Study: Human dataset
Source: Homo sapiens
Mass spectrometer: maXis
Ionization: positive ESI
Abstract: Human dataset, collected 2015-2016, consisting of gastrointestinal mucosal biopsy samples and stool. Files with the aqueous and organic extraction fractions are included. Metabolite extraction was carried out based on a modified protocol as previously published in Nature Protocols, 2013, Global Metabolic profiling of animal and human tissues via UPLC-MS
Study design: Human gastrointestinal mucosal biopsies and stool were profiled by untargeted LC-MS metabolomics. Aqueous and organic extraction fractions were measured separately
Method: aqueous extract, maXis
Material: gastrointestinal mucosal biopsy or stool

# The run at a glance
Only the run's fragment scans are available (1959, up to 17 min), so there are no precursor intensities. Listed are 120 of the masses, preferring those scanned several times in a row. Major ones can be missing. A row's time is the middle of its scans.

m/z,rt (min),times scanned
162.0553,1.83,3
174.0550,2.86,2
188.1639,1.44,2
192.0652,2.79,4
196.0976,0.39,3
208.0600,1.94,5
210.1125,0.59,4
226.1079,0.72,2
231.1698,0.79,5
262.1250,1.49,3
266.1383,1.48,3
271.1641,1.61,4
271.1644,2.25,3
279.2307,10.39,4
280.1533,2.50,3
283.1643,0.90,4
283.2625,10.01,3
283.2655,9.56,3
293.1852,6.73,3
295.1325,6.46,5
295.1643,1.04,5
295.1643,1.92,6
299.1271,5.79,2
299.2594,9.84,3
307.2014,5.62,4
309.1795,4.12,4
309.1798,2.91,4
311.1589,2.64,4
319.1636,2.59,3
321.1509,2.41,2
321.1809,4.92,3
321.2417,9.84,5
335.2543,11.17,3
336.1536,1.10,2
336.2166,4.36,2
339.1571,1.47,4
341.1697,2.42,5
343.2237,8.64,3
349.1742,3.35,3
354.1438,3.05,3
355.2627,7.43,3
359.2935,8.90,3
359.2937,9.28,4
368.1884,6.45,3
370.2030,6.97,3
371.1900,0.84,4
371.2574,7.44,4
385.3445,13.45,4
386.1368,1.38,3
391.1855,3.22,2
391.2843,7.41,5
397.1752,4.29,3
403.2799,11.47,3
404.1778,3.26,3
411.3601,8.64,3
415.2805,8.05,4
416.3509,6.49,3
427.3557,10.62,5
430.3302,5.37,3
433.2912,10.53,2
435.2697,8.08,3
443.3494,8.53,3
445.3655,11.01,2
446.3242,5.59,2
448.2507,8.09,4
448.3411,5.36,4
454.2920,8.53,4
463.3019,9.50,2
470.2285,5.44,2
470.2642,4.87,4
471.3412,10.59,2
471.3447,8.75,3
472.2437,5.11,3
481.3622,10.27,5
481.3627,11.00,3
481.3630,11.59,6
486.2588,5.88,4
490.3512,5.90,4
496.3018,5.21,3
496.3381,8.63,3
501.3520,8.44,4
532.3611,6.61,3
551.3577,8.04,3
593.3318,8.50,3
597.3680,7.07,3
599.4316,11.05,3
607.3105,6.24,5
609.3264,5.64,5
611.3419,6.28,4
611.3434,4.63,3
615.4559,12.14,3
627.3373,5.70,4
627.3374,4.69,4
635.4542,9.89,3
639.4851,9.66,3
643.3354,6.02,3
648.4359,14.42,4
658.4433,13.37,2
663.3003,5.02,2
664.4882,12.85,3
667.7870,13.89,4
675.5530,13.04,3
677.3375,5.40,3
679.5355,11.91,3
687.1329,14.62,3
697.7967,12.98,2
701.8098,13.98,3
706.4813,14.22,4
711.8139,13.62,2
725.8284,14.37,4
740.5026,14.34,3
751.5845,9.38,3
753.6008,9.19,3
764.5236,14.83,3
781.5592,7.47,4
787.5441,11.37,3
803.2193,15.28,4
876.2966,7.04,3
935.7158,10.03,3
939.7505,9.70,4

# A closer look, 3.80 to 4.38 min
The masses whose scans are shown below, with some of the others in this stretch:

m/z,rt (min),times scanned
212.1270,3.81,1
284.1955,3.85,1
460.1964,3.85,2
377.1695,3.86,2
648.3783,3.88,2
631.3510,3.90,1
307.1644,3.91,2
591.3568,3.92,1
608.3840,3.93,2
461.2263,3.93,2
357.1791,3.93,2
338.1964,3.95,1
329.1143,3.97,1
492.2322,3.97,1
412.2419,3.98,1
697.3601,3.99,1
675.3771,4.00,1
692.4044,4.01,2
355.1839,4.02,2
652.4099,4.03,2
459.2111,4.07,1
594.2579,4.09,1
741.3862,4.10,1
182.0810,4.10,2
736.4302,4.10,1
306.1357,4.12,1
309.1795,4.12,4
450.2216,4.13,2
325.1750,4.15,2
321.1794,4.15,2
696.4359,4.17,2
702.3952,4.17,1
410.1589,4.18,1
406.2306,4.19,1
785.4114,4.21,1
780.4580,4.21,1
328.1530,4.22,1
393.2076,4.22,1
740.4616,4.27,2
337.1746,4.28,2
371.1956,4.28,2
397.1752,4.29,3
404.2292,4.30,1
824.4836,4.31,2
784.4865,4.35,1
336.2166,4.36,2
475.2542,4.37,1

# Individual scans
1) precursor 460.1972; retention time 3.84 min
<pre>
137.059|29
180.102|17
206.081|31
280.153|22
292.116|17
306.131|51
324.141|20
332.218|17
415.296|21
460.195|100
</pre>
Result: Not annotated.

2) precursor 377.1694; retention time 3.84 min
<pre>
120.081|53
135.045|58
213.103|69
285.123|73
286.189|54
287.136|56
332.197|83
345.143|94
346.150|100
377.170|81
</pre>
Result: Mass differences fit CH4O to 345.143. Small ions: 120.081 C8H10N+. Possible markers: 120.081 (phenylalanine immonium).

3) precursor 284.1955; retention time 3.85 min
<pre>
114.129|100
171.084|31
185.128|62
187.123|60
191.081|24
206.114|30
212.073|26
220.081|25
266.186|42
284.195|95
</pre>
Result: Mass differences fit H2O to 266.186.

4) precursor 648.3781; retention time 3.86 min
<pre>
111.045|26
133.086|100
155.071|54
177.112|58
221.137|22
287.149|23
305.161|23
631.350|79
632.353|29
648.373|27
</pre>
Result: Composition C28H58NO15+; not identified further.
Peak assignments:
648.373 C28H58NO15+ (precursor)
631.350 C28H55O15+ loss of NH3
305.161 C17H23NO4+•
287.149 C14H23O6+
221.137 C10H21O5+
177.112 C8H17O4+
133.086 C6H13O3+
111.045 C6H7O2+

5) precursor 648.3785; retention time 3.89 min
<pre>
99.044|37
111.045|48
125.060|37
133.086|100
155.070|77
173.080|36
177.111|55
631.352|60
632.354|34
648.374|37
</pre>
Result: Composition C28H58NO15+; not identified further. A better scan would help confirm this.
Peak assignments:
648.374 C28H58NO15+ (precursor)
631.352 C28H55O15+ loss of NH3
177.111 C8H17O4+
173.080 C8H13O4+
155.070 C8H11O3+
133.086 C6H13O3+
125.060 C7H9O2+
99.044 C5H7O2+

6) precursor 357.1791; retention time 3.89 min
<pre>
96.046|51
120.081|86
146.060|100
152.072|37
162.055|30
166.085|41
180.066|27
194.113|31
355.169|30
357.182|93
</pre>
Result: Best ion formula, uncertain: C20H25N2O4+.

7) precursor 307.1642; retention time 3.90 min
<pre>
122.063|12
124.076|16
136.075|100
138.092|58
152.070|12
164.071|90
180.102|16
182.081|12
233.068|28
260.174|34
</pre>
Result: Best ion formula, uncertain: C16H23N2O4+. A better scan would help confirm this.
Peak assignments:
233.068 C12H11NO4+•
182.081 C9H12NO3+
180.102 C10H14NO2+
164.071 C9H10NO2+
152.070 C8H10NO2+
138.092 C8H12NO+
136.075 C8H10NO+
124.076 C7H10NO+

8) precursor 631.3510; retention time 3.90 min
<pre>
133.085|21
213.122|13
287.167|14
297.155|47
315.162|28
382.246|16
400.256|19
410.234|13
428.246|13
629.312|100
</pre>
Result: Best ion formula, uncertain: C28H55O15+. Another ion of the same compound would help confirm this.

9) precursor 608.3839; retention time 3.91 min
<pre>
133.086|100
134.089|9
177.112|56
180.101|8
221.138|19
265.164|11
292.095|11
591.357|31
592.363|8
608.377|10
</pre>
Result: [M+NH4]+ of C26H54O14, probably HO-PEG13-OH, OCCOCCOCCOCCOCCOCCOCCOCCOCCOCCOCCOCCOCCO.
Structure candidates for C26H54O14 [M+NH4]+, most likely first:
HO-PEG13-OH, OCCOCCOCCOCCOCCOCCOCCOCCOCCOCCOCCOCCOCCO (0.71)
something else (0.29)
Peak assignments:
608.377 C26H58NO14+ (precursor)
591.357 C26H55O14+ loss of NH3
265.164 C12H25O6+
221.138 C10H21O5+
180.101 C10H14NO2+
177.112 C8H17O4+
133.086 C6H13O3+

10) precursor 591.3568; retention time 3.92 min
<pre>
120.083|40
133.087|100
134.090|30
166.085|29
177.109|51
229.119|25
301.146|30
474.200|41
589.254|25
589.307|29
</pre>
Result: Appears at about the same time as scan 9, and the two masses fit one molecule, C26H54O14, as [M+NH4]+ there and [M+H]+ here. That would make the ion C26H55O14+.

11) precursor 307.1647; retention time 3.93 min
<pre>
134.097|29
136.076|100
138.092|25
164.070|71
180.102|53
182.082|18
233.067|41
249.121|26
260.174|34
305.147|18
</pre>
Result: Best ion formula, uncertain: C16H23N2O4+. A better scan would help confirm this.
Peak assignments:
233.067 C12H11NO4+•
180.102 C10H14NO2+
164.070 C9H10NO2+
138.092 C8H12NO+
136.076 C8H10NO+
134.097 C9H12N+

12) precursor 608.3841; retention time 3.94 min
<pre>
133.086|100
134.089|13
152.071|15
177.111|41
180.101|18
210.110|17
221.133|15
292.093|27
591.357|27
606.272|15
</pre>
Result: Best structure, with high confidence: HO-PEG13-OH, OCCOCCOCCOCCOCCOCCOCCOCCOCCOCCOCCOCCOCCO (C26H54O14, [M+NH4]+).
Structure candidates for C26H54O14 [M+NH4]+, most likely first:
HO-PEG13-OH, OCCOCCOCCOCCOCCOCCOCCOCCOCCOCCOCCOCCOCCO (1.00)
something else (0.00)
Peak assignments:
591.357 C26H55O14+ loss of NH3
292.093 C15H16O6+•
221.133 C17H17+
180.101 C10H14NO2+
133.086 C6H13O3+

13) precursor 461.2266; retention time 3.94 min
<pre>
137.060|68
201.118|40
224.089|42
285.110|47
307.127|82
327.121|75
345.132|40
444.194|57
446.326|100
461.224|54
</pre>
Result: Small ions: 137.060 C8H9O2+.

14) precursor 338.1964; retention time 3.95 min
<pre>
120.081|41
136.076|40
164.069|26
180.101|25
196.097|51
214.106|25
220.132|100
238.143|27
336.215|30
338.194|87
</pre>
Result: Ranked ion formulas (unconfirmed): C18H28NO5+ 0.20. Small ions: 136.076 C8H10NO+, 120.081 C8H10N+. Possible markers: 136.076 (tyrosine immonium), 120.081 (phenylalanine immonium).

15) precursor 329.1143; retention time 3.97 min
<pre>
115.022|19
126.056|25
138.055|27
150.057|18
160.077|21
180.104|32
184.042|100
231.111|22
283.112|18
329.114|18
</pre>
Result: Ranked ion formulas (unconfirmed): C14H21N2O5S+ 0.10. Small ions: 138.055 C7H8NO2+.

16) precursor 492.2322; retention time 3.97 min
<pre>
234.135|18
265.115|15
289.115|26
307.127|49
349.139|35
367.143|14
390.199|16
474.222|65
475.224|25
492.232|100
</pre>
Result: Ranked ion formulas (unconfirmed): C24H34N3O8+ 0.35. Mass differences fit H2O to 474.222.

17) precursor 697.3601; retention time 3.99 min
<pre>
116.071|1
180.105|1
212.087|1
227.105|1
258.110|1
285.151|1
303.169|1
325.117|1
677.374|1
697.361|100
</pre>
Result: Best ion formula, uncertain: C30H58NaO16+. Another ion of the same compound would help confirm this.

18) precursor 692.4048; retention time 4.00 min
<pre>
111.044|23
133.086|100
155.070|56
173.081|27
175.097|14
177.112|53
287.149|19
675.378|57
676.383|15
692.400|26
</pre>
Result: Best ion formula, uncertain: C30H62NO16+.
Peak assignments:
692.400 C30H62NO16+ (precursor)
675.378 C30H59O16+ loss of NH3
287.149 C14H23O6+
177.112 C8H17O4+
175.097 C8H15O4+
173.081 C8H13O4+
155.070 C8H11O3+
133.086 C6H13O3+
111.044 C6H7O2+

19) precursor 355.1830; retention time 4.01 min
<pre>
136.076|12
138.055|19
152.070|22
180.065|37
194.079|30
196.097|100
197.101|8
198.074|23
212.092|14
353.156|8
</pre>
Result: Best ion formula, uncertain: C17H27N2O6+. A better scan would help confirm this.
Peak assignments:
212.092 C10H14NO4+
196.097 C10H14NO3+
180.065 C9H10NO3+
152.070 C8H10NO2+
138.055 C7H8NO2+
136.076 C8H10NO+

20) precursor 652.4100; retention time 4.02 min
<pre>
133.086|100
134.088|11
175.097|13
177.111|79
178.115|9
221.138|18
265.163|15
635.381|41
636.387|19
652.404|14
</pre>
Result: [M+NH4]+ of C28H58O15, probably HO-PEG14-OH, OCCOCCOCCOCCOCCOCCOCCOCCOCCOCCOCCOCCOCCOCCO.
Structure candidates for C28H58O15 [M+NH4]+, most likely first:
HO-PEG14-OH, OCCOCCOCCOCCOCCOCCOCCOCCOCCOCCOCCOCCOCCOCCO (0.82)
something else (0.18)
Peak assignments:
652.404 C28H62NO15+ (precursor)
635.381 C28H59O15+ loss of NH3
265.163 C12H25O6+
221.138 C10H21O5+
177.111 C8H17O4+
175.097 C8H15O4+
133.086 C6H13O3+

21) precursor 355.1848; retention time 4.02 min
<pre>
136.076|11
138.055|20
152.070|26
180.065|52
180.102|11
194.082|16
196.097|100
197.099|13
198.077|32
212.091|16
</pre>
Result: C17H27N2O6+; most likely C17H26N2O6 as [M+H]+. No structure assigned. A better scan would help confirm this.
Peak assignments:
212.091 C10H14NO4+
198.077 C9H12NO4+
196.097 C10H14NO3+
194.082 C10H12NO3+
180.102 C10H14NO2+
180.065 C9H10NO3+
152.070 C8H10NO2+
138.055 C7H8NO2+
136.076 C8H10NO+

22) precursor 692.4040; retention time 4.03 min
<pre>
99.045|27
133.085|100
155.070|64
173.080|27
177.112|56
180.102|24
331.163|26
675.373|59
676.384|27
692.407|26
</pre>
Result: Composition C30H62NO16+; not identified further. A better scan would help confirm this.
Peak assignments:
692.407 C30H62NO16+ (precursor)
331.163 C15H25NO7+•
180.102 C10H14NO2+
177.112 C8H17O4+
173.080 C8H13O4+
155.070 C8H11O3+
133.085 C6H13O3+
99.045 C5H7O2+

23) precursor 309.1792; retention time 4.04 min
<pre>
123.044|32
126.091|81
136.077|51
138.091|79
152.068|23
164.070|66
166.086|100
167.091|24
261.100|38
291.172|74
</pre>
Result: Composition C16H25N2O4+; not identified further.

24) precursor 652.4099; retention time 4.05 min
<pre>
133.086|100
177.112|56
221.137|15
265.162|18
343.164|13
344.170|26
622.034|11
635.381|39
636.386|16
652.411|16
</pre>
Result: Composition C28H62NO15+; not identified further. Class: Organooxygen compounds.
Peak assignments:
652.411 C28H62NO15+ (precursor)
635.381 C28H59O15+ loss of NH3
344.170 C16H26NO7+
343.164 C16H25NO7+•
177.112 C8H17O4+
133.086 C6H13O3+

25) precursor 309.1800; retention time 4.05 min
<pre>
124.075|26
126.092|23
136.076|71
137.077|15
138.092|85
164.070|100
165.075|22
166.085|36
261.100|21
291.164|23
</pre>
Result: C16H25N2O4+; most likely C16H24N2O4 as [M+H]+. No structure assigned. A better scan would help confirm this.
Peak assignments:
164.070 C9H10NO2+
138.092 C8H12NO+
136.076 C8H10NO+
126.092 C7H12NO+
124.075 C7H10NO+

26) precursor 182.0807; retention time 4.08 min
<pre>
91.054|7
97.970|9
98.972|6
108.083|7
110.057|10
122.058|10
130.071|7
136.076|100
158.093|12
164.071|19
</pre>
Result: C9H12NO3+; most likely C9H11NO3 as [M+H]+. No structure assigned.
Structure candidates for C9H11NO3 [M+H]+, most likely first:
CCc1ccncc1C(O)C(=O)O (in silico) (0.08)
3-Hydroxyphenylalanine, NC(Cc1cccc(O)c1)C(=O)O (0.04)
3-oxo-1,2,3a,4,7,7a-hexahydroisoindole-1-carboxylic acid, O=C1NC(C(=O)O)C2CC=CCC12 (0.04)
something else (0.84)
Peak assignments:
164.071 C9H10NO2+ loss of H2O
136.076 C8H10NO+ loss of CH2O2
91.054 C7H7+ loss of C2H5NO3

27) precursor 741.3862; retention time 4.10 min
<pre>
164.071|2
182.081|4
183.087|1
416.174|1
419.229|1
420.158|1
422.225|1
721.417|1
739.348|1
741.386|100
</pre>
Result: Best ion formula, uncertain: C32H62NaO17+. Another ion of the same compound would help confirm this.

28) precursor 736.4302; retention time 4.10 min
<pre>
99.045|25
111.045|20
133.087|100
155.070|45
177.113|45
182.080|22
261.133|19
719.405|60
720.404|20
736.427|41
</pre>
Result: Composition C32H66NO17+; not identified further.
Peak assignments:
736.427 C32H66NO17+ (precursor)
720.404 C31H62NO17+ loss of CH4
719.405 C32H63O17+ loss of NH3
261.133 C12H21O6+
177.113 C8H17O4+
155.070 C8H11O3+
133.087 C6H13O3+
111.045 C6H7O2+
99.045 C5H7O2+

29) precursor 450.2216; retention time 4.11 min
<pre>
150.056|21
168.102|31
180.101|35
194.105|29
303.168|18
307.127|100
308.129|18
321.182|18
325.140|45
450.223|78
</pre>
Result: Mass differences fit C5H7NO3 to 321.182.

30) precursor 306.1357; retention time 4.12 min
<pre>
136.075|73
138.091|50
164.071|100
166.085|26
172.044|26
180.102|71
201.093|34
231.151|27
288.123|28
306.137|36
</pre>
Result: Not annotated.

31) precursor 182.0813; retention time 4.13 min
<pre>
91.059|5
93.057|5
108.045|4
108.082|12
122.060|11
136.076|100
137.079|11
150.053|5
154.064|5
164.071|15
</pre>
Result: C9H12NO3+; most likely C9H11NO3 as [M+H]+. No structure assigned.
Peak assignments:
164.071 C9H10NO2+ loss of H2O
136.076 C8H10NO+ loss of CH2O2
122.060 C7H8NO+ loss of C2H4O2

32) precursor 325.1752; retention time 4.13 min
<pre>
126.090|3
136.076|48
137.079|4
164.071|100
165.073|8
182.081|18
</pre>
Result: Best ion formula, uncertain: C16H25N2O5+. A better scan would help confirm this.
Peak assignments:
182.081 C9H12NO3+
164.071 C9H10NO2+
136.076 C8H10NO+

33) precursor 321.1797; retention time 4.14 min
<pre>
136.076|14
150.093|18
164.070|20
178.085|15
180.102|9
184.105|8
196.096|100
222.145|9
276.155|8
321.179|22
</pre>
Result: C17H25N2O4+; most likely C17H24N2O4 as [M+H]+. No structure assigned.
Peak assignments:
321.179 C17H25N2O4+ (precursor)
196.096 C10H14NO3+
180.102 C10H14NO2+
164.070 C9H10NO2+
136.076 C8H10NO+

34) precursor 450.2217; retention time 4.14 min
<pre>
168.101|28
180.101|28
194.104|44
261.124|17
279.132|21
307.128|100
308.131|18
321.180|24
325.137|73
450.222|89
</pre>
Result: Mass differences fit C5H7NO3 to 321.180.

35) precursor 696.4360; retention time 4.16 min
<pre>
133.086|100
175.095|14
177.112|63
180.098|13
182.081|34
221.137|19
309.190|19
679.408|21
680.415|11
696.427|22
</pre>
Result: Composition C30H66NO16+; not identified further. A better scan would help confirm this.
Peak assignments:
679.408 C30H63O16+ loss of NH3
309.190 C14H29O7+
182.081 C9H12NO3+
177.112 C8H17O4+
133.086 C6H13O3+

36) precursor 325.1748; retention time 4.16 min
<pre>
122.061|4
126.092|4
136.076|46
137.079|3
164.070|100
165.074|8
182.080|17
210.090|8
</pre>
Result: C16H25N2O5+; most likely C16H24N2O5 as [M+H]+. No structure assigned. A better scan would help confirm this.
Peak assignments:
182.080 C9H12NO3+
164.070 C9H10NO2+
136.076 C8H10NO+
126.092 C7H12NO+

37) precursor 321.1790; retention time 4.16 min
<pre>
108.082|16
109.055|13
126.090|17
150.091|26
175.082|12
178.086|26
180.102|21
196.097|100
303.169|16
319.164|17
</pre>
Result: C17H25N2O4+; most likely C17H24N2O4 as [M+H]+. No structure assigned. A better scan would help confirm this.
Peak assignments:
303.169 C17H23N2O3+ loss of H2O
196.097 C10H14NO3+
180.102 C10H14NO2+
178.086 C10H12NO2+
150.091 C9H12NO+
126.090 C7H12NO+

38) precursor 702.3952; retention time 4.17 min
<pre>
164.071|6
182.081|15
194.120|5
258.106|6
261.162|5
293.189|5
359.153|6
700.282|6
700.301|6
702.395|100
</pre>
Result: No confident match or formula.

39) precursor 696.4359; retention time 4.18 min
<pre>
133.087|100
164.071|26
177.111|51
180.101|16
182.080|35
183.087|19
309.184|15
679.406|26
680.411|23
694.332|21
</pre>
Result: Best ion formula, uncertain: C30H66NO16+.
Peak assignments:
679.406 C30H63O16+ loss of NH3
309.184 C21H25O2+
180.101 C10H14NO2+
177.111 C8H17O4+
164.071 C9H10NO2+
133.087 C6H13O3+

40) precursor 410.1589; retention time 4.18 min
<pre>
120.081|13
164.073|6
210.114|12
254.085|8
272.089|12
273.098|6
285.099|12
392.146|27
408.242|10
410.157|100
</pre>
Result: Small ions: 120.081 C8H10N+. Possible markers: 120.081 (phenylalanine immonium).

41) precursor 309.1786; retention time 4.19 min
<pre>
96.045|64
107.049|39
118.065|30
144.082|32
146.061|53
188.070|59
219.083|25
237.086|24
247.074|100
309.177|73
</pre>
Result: Small ions: 118.065 C8H8N+, 96.045 C5H6NO+.

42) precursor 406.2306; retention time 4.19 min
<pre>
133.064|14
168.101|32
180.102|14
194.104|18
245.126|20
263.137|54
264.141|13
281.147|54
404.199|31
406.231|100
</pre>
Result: Not annotated.

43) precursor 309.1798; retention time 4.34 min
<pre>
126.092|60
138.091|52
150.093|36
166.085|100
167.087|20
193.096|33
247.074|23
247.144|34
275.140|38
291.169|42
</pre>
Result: Composition C16H25N2O4+; not identified further.
Peak assignments:
291.169 C16H23N2O3+ loss of H2O
275.140 C15H19N2O3+
247.144 C14H19N2O2+ loss of C2H6O2
193.096 C10H13N2O2+
166.085 C9H12NO2+
138.091 C8H12NO+
126.092 C7H12NO+

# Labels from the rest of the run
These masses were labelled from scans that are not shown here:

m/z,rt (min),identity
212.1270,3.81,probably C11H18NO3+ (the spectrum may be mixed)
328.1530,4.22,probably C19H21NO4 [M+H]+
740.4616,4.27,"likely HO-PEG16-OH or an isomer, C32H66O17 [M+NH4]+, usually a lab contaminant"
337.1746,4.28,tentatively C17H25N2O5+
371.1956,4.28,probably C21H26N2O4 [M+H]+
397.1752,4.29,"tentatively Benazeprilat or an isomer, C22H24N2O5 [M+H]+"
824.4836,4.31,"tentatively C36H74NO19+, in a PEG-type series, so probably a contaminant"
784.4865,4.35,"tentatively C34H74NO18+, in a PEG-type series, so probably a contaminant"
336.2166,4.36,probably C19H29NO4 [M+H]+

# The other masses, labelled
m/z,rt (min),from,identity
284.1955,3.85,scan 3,no label
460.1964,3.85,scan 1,no label
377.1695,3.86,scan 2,no label
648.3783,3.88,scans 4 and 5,"C28H58NO15+, in a PEG-type series, so probably a contaminant"
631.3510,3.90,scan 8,tentatively C28H55O15+
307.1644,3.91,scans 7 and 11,tentatively C16H23N2O4+
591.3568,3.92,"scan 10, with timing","probably [M+H]+ of the molecule that gives 608.3840 (likely HO-PEG13-OH), usually a lab contaminant"
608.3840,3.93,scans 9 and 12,"likely HO-PEG13-OH, C26H54O14 [M+NH4]+, usually a lab contaminant"
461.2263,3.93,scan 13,no label
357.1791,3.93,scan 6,tentatively C20H25N2O4+
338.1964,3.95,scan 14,no label
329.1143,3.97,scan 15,no label
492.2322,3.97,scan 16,no label
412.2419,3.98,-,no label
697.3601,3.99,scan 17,tentatively C30H58NaO16+
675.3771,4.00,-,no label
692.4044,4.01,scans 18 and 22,"tentatively C30H62NO16+, in a PEG-type series, so probably a contaminant"
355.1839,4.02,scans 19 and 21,probably C17H26N2O6 [M+H]+
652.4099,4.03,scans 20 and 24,"likely HO-PEG14-OH, C28H58O15 [M+NH4]+, usually a lab contaminant"
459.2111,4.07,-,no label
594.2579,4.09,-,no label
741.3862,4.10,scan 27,tentatively C32H62NaO17+
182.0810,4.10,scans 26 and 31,probably C9H11NO3 [M+H]+
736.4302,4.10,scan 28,"C32H66NO17+, in a PEG-type series, so probably a contaminant"
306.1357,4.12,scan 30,no label
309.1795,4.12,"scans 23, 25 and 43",probably C16H24N2O4 [M+H]+
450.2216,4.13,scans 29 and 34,no label
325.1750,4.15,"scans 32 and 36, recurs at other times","probably C16H24N2O5 [M+H]+ (perhaps background, or a peak's tail)"
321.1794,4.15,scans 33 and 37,probably C17H24N2O4 [M+H]+
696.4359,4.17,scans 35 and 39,"probably C30H66NO16+, in a PEG-type series, so probably a contaminant"
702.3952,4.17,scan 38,no label
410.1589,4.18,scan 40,no label
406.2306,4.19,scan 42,no label
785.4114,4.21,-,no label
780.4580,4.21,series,"probably a PEG-type polymer or detergent, in a series 44.026 Da apart in neutral mass"
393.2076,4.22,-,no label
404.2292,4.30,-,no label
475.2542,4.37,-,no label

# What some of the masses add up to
- At 3.93 min, 2 masses probably come from one molecule, likely HO-PEG13-OH (C26H54O14), usually a lab contaminant: 608.3840 [M+NH4]+ and 591.3568 [M+H]+.